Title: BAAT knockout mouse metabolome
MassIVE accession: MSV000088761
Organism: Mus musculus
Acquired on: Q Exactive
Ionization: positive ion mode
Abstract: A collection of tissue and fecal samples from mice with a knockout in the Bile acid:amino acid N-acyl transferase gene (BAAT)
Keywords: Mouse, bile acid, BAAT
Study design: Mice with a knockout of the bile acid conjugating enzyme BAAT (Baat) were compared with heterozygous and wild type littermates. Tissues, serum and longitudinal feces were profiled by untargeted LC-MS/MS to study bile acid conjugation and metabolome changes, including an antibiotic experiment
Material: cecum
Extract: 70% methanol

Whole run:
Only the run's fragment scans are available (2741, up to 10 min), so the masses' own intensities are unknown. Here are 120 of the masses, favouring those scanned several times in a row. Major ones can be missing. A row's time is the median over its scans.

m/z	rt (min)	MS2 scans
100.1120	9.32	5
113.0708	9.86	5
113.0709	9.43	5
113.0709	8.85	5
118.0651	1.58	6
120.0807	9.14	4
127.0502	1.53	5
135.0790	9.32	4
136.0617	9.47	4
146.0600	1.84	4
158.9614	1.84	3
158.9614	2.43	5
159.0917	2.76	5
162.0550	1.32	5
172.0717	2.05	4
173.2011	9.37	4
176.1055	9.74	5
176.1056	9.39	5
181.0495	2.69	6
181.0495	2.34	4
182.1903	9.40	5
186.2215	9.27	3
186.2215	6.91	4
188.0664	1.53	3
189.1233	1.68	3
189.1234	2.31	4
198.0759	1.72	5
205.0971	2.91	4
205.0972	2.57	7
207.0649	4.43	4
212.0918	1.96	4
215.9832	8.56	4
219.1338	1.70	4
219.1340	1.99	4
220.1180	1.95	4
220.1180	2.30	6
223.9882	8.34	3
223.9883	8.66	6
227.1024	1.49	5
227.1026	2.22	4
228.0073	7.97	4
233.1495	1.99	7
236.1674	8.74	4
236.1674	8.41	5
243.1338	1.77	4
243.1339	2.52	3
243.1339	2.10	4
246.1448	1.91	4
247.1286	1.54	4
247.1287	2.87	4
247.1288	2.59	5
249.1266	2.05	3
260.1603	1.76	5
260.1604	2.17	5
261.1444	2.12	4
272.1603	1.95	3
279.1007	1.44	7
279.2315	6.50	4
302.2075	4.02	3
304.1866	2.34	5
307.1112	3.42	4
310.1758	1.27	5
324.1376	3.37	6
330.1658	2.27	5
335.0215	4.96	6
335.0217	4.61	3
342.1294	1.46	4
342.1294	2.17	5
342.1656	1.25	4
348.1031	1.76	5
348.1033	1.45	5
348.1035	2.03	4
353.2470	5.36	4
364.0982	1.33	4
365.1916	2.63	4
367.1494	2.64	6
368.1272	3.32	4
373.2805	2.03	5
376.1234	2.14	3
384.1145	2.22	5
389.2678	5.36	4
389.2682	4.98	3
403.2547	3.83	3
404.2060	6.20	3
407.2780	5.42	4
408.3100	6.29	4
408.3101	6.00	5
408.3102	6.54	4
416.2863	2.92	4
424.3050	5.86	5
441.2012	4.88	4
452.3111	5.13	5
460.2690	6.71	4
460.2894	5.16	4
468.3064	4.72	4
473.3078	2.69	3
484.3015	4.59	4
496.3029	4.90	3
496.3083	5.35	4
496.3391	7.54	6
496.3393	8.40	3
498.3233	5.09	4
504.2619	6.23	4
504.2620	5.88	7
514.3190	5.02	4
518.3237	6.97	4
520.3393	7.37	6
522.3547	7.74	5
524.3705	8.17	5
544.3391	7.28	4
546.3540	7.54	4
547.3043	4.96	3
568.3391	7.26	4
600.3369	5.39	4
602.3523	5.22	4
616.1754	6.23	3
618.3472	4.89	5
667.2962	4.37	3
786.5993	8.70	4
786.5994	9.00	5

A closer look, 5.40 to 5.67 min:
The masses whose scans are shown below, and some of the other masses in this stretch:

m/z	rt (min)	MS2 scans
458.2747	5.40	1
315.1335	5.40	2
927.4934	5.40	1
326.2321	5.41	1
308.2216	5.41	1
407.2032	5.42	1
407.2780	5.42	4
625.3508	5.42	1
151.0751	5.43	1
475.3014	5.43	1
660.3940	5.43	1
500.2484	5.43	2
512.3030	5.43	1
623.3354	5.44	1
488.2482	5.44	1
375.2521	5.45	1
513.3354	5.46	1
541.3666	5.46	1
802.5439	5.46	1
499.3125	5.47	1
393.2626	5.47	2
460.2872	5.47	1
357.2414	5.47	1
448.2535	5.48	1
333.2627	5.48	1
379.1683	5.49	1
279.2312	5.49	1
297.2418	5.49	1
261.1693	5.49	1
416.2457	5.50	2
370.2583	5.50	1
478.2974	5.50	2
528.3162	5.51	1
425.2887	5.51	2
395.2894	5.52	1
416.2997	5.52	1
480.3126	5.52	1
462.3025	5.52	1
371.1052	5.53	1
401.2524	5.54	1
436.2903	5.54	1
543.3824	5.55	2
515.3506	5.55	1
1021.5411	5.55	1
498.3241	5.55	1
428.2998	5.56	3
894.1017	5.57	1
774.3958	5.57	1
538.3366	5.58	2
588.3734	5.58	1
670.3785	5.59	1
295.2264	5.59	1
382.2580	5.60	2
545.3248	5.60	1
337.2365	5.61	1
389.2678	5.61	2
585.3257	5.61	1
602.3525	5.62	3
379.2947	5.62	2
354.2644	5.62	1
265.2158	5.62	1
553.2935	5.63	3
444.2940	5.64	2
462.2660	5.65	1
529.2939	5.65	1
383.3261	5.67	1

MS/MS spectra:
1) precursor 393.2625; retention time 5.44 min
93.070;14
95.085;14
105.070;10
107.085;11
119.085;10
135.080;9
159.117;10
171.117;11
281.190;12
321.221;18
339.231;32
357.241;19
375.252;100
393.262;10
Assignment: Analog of Digitoxigenin (CC12CCC(O)CC1CCC1C2CCC2(C)C(C3=CC(=O)OC3)CCC12O); mass difference +18.0106, +H2O. Ion formula C23H37O5+. Treat the relationship as a lead only.

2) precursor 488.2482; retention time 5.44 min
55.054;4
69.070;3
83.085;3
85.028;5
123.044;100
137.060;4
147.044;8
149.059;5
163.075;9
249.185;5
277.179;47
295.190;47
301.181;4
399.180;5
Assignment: Peaks explained: 295.190 C17H27O4+, 277.179 C17H25O3+, 123.044 C7H7O2+. C23H38NO10+; most likely C23H34O10 as [M+NH4]+. No structure assigned. Estimated probability 1.00.
Chance of each structure for C23H34O10 [M+NH4]+: 0.11 O=C(O)CCCCCCCCCCc1cc(O)cc(OC2OC(C(=O)O)C(O)C(O)C2O)c1 (in silico); 0.89 something else

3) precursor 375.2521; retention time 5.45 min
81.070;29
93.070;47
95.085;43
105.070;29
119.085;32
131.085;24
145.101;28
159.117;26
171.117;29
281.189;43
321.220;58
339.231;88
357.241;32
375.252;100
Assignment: Assigned ions: 339.231 C23H31O2+, 321.220 C23H29O+, 93.070 C7H9+. Level 3: related to the [M+H-H2O]+ ion of Gitoxigenin, CC12CCC(O)CC1CCC1C2CCC2(C)C(C3=CC(=O)OC3)C(O)CC12O, with +H2 (+2.0157 Da). Ion formula C23H35O4+. Treat the relationship as a lead only.

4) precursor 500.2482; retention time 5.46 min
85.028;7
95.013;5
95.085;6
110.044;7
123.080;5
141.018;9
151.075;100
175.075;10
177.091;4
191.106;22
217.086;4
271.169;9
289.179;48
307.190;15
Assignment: Fragments: 289.179 C18H25O3+, 191.106 C12H15O2+, 151.075 C9H11O2+. C24H38NO10+; most likely C24H34O10 as [M+NH4]+. No structure assigned. Estimated probability 0.96.

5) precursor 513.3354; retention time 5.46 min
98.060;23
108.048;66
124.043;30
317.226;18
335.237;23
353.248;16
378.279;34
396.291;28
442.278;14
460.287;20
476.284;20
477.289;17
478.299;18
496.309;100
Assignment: Losses from the precursor: NH3 to 496.309, H2O + NH3 to 478.299. Fragments: 496.309 C27H46NO5S+, 378.279 C26H36NO+, 108.048 C3H10NOS+. Likely CC(CCC(=O)NCCS(C)=O)C1CCC2C3C(=O)CC4CC(O)CCC4(C)C3CC(O)C12C (C27H45NO5S, [M+NH4]+). Estimated probability 0.71.
Chance of each structure for C27H45NO5S [M+NH4]+: 0.71 CC(CCC(=O)NCCS(C)=O)C1CCC2C3C(=O)CC4CC(O)CCC4(C)C3CC(O)C12C; 0.29 something else

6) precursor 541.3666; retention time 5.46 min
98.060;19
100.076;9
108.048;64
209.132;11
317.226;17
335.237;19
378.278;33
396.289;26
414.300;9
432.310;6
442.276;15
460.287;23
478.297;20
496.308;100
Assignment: Losses from the precursor: C2H7N to 496.308. Tentative composition C29H53N2O5S+. This ion alone may not settle the call. Estimated probability 0.67.

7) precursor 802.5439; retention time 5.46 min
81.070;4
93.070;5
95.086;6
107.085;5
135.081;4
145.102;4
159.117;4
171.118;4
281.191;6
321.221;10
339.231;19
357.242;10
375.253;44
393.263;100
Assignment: Small ions: 95.086 C7H11+, 93.070 C7H9+.

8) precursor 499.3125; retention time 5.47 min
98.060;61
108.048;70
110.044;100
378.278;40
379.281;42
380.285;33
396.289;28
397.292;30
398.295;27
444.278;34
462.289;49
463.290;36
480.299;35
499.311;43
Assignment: Small ions: 98.060 C5H8NO+.

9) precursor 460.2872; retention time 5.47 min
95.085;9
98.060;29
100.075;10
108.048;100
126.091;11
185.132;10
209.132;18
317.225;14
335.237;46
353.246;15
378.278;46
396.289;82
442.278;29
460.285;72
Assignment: Elutes with scan 5, and together they fit one molecule, C27H45NO5S, as [M+NH4]+ there and [M+H-2H2O]+ here. The ion is then C27H42NO3S+.

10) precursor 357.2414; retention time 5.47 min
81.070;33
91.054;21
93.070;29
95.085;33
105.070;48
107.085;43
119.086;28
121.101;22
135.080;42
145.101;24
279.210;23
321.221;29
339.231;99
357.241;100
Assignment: Peaks explained: 339.231 C23H31O2+, 107.085 C8H11+, 105.070 C8H9+. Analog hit: Gitoxigenin | CC12CCC(O)CC1CCC1C2CCC2(C)C(C3=CC(=O)OC3)C(O)CC12O | [M+H-H2O]+ | delta -15.9949 | -O. Ion formula C23H33O3+. The link is tentative.

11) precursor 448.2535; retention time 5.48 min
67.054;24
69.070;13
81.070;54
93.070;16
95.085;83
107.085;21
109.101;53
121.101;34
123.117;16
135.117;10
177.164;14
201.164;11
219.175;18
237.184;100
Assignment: C21H38NO9+; most likely C21H34O9 as [M+NH4]+. No structure assigned. Estimated probability 0.97.

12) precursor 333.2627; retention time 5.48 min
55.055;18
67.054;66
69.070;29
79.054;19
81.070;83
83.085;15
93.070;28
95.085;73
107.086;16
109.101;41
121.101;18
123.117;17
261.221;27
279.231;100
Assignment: Assigned product ions: 279.231 C18H31O2+, 95.085 C7H11+, 81.070 C6H9+. C18H37O5+; most likely C18H36O5 as [M+H]+. No structure assigned. Estimated probability 0.98.
Chance of each structure for C18H36O5 [M+H]+: 0.05 CCCCCC(O)C(O)CC(O)CCCCCCCCC(=O)O (in silico); 0.04 9,10,13-trihydroxystearic acid, CCCCCC(O)CCC(O)C(O)CCCCCCCC(=O)O; 0.03 9,12,13-trihydroxyoctadecanoic acid, CCCCCC(O)C(O)CCC(O)CCCCCCCC(=O)O (in silico); 0.88 something else

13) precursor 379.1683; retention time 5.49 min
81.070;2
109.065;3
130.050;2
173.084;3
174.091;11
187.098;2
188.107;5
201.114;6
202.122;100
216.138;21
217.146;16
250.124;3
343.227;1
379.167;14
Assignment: Ranked ion formulas (unconfirmed): C19H27N2O4S+ 0.64. Top candidate: [M+H]+ of C19H26N2O4S.

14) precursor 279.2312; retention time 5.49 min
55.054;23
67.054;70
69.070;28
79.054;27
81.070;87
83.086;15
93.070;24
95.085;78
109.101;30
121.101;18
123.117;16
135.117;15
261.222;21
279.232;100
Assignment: Fragment formulas: 95.085 C7H11+, 81.070 C6H9+. Composition C18H31O2+; not identified further. Estimated probability 1.00.

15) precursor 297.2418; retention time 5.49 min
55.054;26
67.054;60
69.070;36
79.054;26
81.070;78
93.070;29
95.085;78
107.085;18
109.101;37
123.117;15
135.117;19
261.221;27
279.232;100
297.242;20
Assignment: Appears at about the same time as scan 12, and the two masses fit one molecule, C18H36O5, as [M+H]+ there and [M+H-2H2O]+ here. So this ion is probably C18H33O3+.

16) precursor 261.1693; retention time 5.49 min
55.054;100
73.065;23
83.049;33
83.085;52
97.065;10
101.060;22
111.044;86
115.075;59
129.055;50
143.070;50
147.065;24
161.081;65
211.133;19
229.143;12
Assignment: C13H25O5+; most likely C13H24O5 as [M+H]+. No structure assigned. Estimated probability 1.00.
Chance of each structure for C13H24O5 [M+H]+: 0.45 6-O-(6-hydroxyhexyl) 1-O-methyl hexanedioate, COC(=O)CCCCC(=O)OCCCCCCO; 0.06 O=C(O)CCCCCC(=O)OCCCCCCO (in silico); 0.49 something else

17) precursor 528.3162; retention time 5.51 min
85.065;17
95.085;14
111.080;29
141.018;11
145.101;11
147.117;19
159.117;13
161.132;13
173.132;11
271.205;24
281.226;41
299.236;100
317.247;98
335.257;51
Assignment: Fragments: 335.257 C21H35O3+, 317.247 C21H33O2+, 299.236 C21H31O+, 281.226 C21H29+. C27H46NO9+; most likely C27H42O9 as [M+NH4]+. No structure assigned. Estimated probability 0.98.

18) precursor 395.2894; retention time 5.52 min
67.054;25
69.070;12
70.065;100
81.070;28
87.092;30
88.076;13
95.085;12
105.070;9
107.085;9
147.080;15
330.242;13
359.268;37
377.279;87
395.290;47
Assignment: Composition C22H39N2O4+; not identified further. Estimated probability 0.97.

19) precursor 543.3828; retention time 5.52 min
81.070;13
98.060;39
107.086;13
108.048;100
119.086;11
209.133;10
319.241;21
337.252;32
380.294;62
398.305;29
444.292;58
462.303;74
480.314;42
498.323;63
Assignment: C29H55N2O5S+; most likely C29H51NO5S as [M+NH4]+. No structure assigned. Estimated probability 0.71. Likely class: Steroids and steroid derivatives.

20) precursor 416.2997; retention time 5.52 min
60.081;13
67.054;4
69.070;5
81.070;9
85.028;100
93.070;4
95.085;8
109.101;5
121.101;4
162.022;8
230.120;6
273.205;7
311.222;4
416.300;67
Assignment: Fragments are those of a acylcarnitine. Mass fits CAR 15:1;O2, C22H41NO6, as [M+H]+.

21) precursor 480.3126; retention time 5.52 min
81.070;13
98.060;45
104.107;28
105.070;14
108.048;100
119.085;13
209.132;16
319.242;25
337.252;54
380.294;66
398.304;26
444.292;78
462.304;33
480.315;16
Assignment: Losses from the precursor: 2 H2O to 444.292. Peaks explained: 444.292 C27H42NO2S+, 108.048 C3H10NOS+. Tentative composition C27H46NO4S+. Estimated probability 0.69.
Chance of each structure: 0.11 CC(CCC(=O)NCCS(C)=O)C1CCC2C3C=CC4CC(O)CCC4(C)C3CC(O)C12C as [M+H]+ (in silico); 0.05 CC(CCC(=O)NCCS(C)=O)C1CCC2C3C(O)CC4CC(O)CCC4(C)C3CC(O)C12C as [M+H-H2O]+; 0.04 CC(CCC(=O)NCCS(C)=O)C1CCC2C3C(O)CC4CC(=O)CCC4(C)C3CCC12C as [M+H]+ (in silico); 0.80 something else

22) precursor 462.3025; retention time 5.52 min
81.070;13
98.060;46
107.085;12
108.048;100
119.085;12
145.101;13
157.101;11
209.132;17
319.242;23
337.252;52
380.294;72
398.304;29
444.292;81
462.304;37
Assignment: Tentative composition C27H44NO3S+. Estimated probability 0.69.

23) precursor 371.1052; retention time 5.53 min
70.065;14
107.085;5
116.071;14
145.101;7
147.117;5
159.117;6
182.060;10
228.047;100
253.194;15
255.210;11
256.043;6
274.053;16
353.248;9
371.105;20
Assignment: Fragments: 274.053 C14H12NO3S+, 228.047 C13H10NOS+, 70.065 C4H8N+. Tentative composition C19H19N2O4S+. Estimated probability 0.75.

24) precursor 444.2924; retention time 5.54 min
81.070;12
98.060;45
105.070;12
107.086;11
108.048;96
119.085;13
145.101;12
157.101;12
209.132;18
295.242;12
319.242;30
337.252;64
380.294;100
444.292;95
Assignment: Level 4: C27H42NO2S+.

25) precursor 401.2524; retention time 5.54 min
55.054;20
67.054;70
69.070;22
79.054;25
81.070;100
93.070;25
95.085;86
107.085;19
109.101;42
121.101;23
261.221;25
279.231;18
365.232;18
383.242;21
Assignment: C21H37O7+; most likely C21H36O7 as [M+H]+. No structure assigned. Estimated probability 0.73.

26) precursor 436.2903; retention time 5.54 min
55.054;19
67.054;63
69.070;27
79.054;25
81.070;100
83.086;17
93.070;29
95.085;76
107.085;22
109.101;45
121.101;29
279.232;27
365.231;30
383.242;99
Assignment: C21H42NO8+; most likely C21H38O8 as [M+NH4]+. No structure assigned. Estimated probability 0.92.

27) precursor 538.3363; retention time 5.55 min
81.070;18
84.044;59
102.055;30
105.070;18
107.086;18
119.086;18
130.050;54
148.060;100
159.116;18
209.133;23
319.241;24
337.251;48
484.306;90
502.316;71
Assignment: Peaks explained: 502.316 C29H44NO6+, 484.306 C29H42NO5+, 148.060 C5H10NO4+. [M+H]+ of C29H47NO8: Glu-CA, CC(CCC(=O)NC(CCC(=O)O)C(=O)O)C1CCC2C3C(O)CC4CC(O)CCC4(C)C3CC(O)C12C, or an isomer much like it. Estimated probability 0.93.
Chance of each structure for C29H47NO8 [M+H]+: 0.36 Glu-CA, CC(CCC(=O)NC(CCC(=O)O)C(=O)O)C1CCC2C3C(O)CC4CC(O)CCC4(C)C3CC(O)C12C; 0.64 something else

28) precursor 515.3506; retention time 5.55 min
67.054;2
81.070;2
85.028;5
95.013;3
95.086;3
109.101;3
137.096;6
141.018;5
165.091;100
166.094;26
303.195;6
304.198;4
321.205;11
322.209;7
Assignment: Tentatively CC(CCC(=O)NCCS(C)=O)C1CCC2C3C(O)CC4CC(O)CCC4(C)C3CC(O)C12C (C27H47NO5S, [M+NH4]+). Estimated probability 0.68. Likely class: Steroids and steroid derivatives. This scan alone may not settle the call.
Chance of each structure for C27H47NO5S [M+NH4]+: 0.68 CC(CCC(=O)NCCS(C)=O)C1CCC2C3C(O)CC4CC(O)CCC4(C)C3CC(O)C12C; 0.32 something else

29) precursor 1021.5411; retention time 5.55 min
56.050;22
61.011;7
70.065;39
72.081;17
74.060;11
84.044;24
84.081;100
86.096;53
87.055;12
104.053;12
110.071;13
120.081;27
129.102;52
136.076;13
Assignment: Small ions: 129.102 C6H13N2O+, 120.081 C8H10N+, 86.096 C5H12N+, 84.081 C5H10N+, 70.065 C4H8N+. Possible markers: 120.081 (phenylalanine immonium), 86.096 (leucine or isoleucine immonium), 84.081 (lysine or pipecolate immonium).

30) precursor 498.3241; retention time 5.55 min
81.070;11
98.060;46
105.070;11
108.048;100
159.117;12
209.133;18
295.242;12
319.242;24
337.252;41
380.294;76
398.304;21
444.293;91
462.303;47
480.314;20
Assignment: Fragment formulas: 462.303 C27H44NO3S+, 444.293 C27H42NO2S+, 380.294 C26H38NO+, 108.048 C3H10NOS+. Composition C27H48NO5S+; not identified further. Estimated probability 0.99.

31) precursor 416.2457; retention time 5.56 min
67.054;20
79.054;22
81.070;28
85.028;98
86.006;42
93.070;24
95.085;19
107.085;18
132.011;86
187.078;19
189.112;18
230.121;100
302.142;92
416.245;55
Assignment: Tentative composition C21H38NO5S+. This ion alone may not settle the call. Estimated probability 0.61.

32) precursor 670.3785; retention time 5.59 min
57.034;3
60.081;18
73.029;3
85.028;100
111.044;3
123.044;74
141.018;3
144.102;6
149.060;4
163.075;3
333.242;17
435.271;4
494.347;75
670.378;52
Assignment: Assigned product ions: 494.347 C28H48NO6+, 123.044 C7H7O2+, 85.028 C4H5O2+. C34H56NO12+; most likely C34H55NO12 as [M+H]+. No structure assigned. Estimated probability 0.93.
Chance of each structure for C34H55NO12 [M+H]+: 0.22 C[N+](C)(C)CC(CC(=O)[O-])OC(=O)CCCCCCCCCCCCCCc1cc(O)cc(OC2OC(C(=O)O)C(O)C(O)C2O)c1 (in silico); 0.78 something else

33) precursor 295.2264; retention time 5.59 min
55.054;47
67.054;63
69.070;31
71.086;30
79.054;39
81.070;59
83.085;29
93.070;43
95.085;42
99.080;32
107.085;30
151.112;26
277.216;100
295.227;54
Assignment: Fragments: 277.216 C18H29O2+, 67.054 C5H7+. Composition C18H31O3+; not identified further. Estimated probability 1.00.

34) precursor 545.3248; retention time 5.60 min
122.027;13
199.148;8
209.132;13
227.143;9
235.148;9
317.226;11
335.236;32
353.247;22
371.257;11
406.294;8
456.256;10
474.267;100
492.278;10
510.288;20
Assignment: Assigned ions: 510.288 C27H44NO6S+, 492.278 C27H42NO5S+, 474.267 C27H40NO4S+, 227.143 C16H19O+, 199.148 C15H19+, 122.027 C3H8NO2S+. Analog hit: Cys-CA | CC(CCC(=O)NC(CS)C(=O)O)C1CCC2C3C(O)CC4CC(O)CCC4(C)C3CC(O)C12C | [M+NH4]+ | delta +15.9949 | +O. Formula C27H45NO7S, [M+NH4]+. The link is tentative.

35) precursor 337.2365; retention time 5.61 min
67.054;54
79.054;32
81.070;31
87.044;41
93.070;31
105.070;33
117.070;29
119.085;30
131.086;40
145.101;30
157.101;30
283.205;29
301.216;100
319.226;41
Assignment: Composition C20H33O4+; not identified further. Estimated probability 1.00.

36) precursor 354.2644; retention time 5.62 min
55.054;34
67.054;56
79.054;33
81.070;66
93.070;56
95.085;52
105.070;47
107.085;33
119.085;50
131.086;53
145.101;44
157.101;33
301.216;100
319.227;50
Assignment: Composition C20H36NO4+; not identified further. Estimated probability 1.00.

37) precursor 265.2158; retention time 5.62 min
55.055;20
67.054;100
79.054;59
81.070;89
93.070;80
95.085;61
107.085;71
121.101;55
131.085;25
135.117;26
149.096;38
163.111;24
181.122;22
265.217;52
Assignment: Assigned ions: 107.085 C8H11+, 95.085 C7H11+, 93.070 C7H9+, 81.070 C6H9+, 79.054 C6H7+, 67.054 C5H7+. Composition C17H29O2+; not identified further. Estimated probability 1.00. Likely class: Fatty Acyls.

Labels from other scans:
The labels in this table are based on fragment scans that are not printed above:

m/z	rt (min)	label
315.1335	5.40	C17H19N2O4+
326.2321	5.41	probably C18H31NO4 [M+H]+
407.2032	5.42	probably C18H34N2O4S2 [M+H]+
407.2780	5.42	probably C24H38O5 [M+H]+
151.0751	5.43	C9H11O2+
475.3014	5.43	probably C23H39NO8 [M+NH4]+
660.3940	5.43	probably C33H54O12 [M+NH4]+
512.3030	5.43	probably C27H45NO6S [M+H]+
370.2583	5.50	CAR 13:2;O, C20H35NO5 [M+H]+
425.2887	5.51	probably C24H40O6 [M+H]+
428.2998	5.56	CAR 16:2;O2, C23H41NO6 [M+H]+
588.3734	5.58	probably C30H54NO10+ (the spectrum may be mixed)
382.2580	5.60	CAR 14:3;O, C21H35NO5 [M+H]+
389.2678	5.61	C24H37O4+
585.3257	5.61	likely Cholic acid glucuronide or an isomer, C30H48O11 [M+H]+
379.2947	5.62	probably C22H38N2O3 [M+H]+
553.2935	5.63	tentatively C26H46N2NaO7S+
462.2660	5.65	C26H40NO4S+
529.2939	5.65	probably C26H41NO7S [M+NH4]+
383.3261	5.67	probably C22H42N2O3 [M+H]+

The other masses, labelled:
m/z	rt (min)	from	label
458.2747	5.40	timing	probably [M+H]+ of the molecule that gives 475.3014 (C23H39NO8)
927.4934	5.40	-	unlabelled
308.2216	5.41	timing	probably [M+H-H2O]+ of the molecule that gives 326.2321 (C18H31NO4)
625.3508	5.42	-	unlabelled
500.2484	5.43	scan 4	probably C24H34O10 [M+NH4]+
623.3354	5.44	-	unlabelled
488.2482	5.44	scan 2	probably C23H34O10 [M+NH4]+
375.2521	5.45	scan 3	C23H35O4+
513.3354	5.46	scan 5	likely CC(CCC(=O)NCCS(C)=O)C1CCC2C3C(=O)CC4CC(O)CCC4(C)C3CC(O)C12C, C27H45NO5S [M+NH4]+
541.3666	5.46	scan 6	tentatively C29H53N2O5S+
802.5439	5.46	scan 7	unlabelled
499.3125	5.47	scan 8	unlabelled
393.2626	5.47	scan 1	C23H37O5+
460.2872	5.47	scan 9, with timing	probably [M+H-2H2O]+ of the molecule that gives 513.3354 (C27H45NO5S)
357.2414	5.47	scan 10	C23H33O3+
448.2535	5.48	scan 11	probably C21H34O9 [M+NH4]+
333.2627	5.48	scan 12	probably C18H36O5 [M+H]+
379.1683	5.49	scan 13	unlabelled
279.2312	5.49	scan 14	C18H31O2+
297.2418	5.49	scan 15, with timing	probably [M+H-2H2O]+ of the molecule that gives 333.2627 (C18H36O5)
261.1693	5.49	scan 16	probably C13H24O5 [M+H]+
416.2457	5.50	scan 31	tentatively C21H38NO5S+
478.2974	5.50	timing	probably [M+H-H2O]+ of the molecule that gives 513.3354 (C27H45NO5S)
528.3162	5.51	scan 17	probably C27H42O9 [M+NH4]+
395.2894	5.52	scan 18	C22H39N2O4+
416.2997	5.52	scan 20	CAR 15:1;O2, C22H41NO6 [M+H]+
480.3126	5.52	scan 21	tentatively C27H46NO4S+
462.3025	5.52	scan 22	tentatively C27H44NO3S+
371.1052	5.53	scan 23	tentatively C19H19N2O4S+
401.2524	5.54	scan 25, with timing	probably [M+H-H2O]+ of the molecule that gives 436.2903 (C21H38O8)
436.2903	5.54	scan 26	probably C21H38O8 [M+NH4]+
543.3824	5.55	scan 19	probably C29H51NO5S [M+NH4]+
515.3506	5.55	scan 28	tentatively CC(CCC(=O)NCCS(C)=O)C1CCC2C3C(O)CC4CC(O)CCC4(C)C3CC(O)C12C, C27H47NO5S [M+NH4]+
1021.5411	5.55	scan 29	unlabelled
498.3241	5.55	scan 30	C27H48NO5S+
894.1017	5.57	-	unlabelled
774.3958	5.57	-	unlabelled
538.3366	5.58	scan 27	Glu-CA or an isomer, C29H47NO8 [M+H]+
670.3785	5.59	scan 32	probably C34H55NO12 [M+H]+
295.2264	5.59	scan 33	C18H31O3+
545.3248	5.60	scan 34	probably C27H45NO7S [M+NH4]+
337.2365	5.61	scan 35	C20H33O4+
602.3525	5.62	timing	probably [M+NH4]+ of the molecule that gives 585.3257 (likely Cholic acid glucuronide or an isomer)
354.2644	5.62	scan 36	C20H36NO4+
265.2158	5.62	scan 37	C17H29O2+
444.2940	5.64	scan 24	C27H42NO2S+

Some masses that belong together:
- At 5.41 min, 2 masses probably come from one molecule, C18H31NO4: 326.2321 [M+H]+ and 308.2216 [M+H-H2O]+.
- At 5.43 min, 2 masses probably come from one molecule, C23H39NO8: 475.3014 [M+NH4]+ and 458.2747 [M+H]+.
- At 5.46 min, 3 masses probably come from one molecule, likely CC(CCC(=O)NCCS(C)=O)C1CCC2C3C(=O)CC4CC(O)CCC4(C)C3CC(O)C12C (C27H45NO5S): 513.3354 [M+NH4]+, 478.2974 [M+H-H2O]+ and 460.2872 [M+H-2H2O]+.
- At 5.48 min, 2 masses probably come from one molecule, C18H36O5: 333.2627 [M+H]+ and 297.2418 [M+H-2H2O]+.
- At 5.54 min, 2 masses probably come from one molecule, C21H38O8: 436.2903 [M+NH4]+ and 401.2524 [M+H-H2O]+.
- At 5.61 min, 2 masses probably come from one molecule, likely Cholic acid glucuronide or an isomer (C30H48O11): 585.3257 [M+H]+ and 602.3525 [M+NH4]+.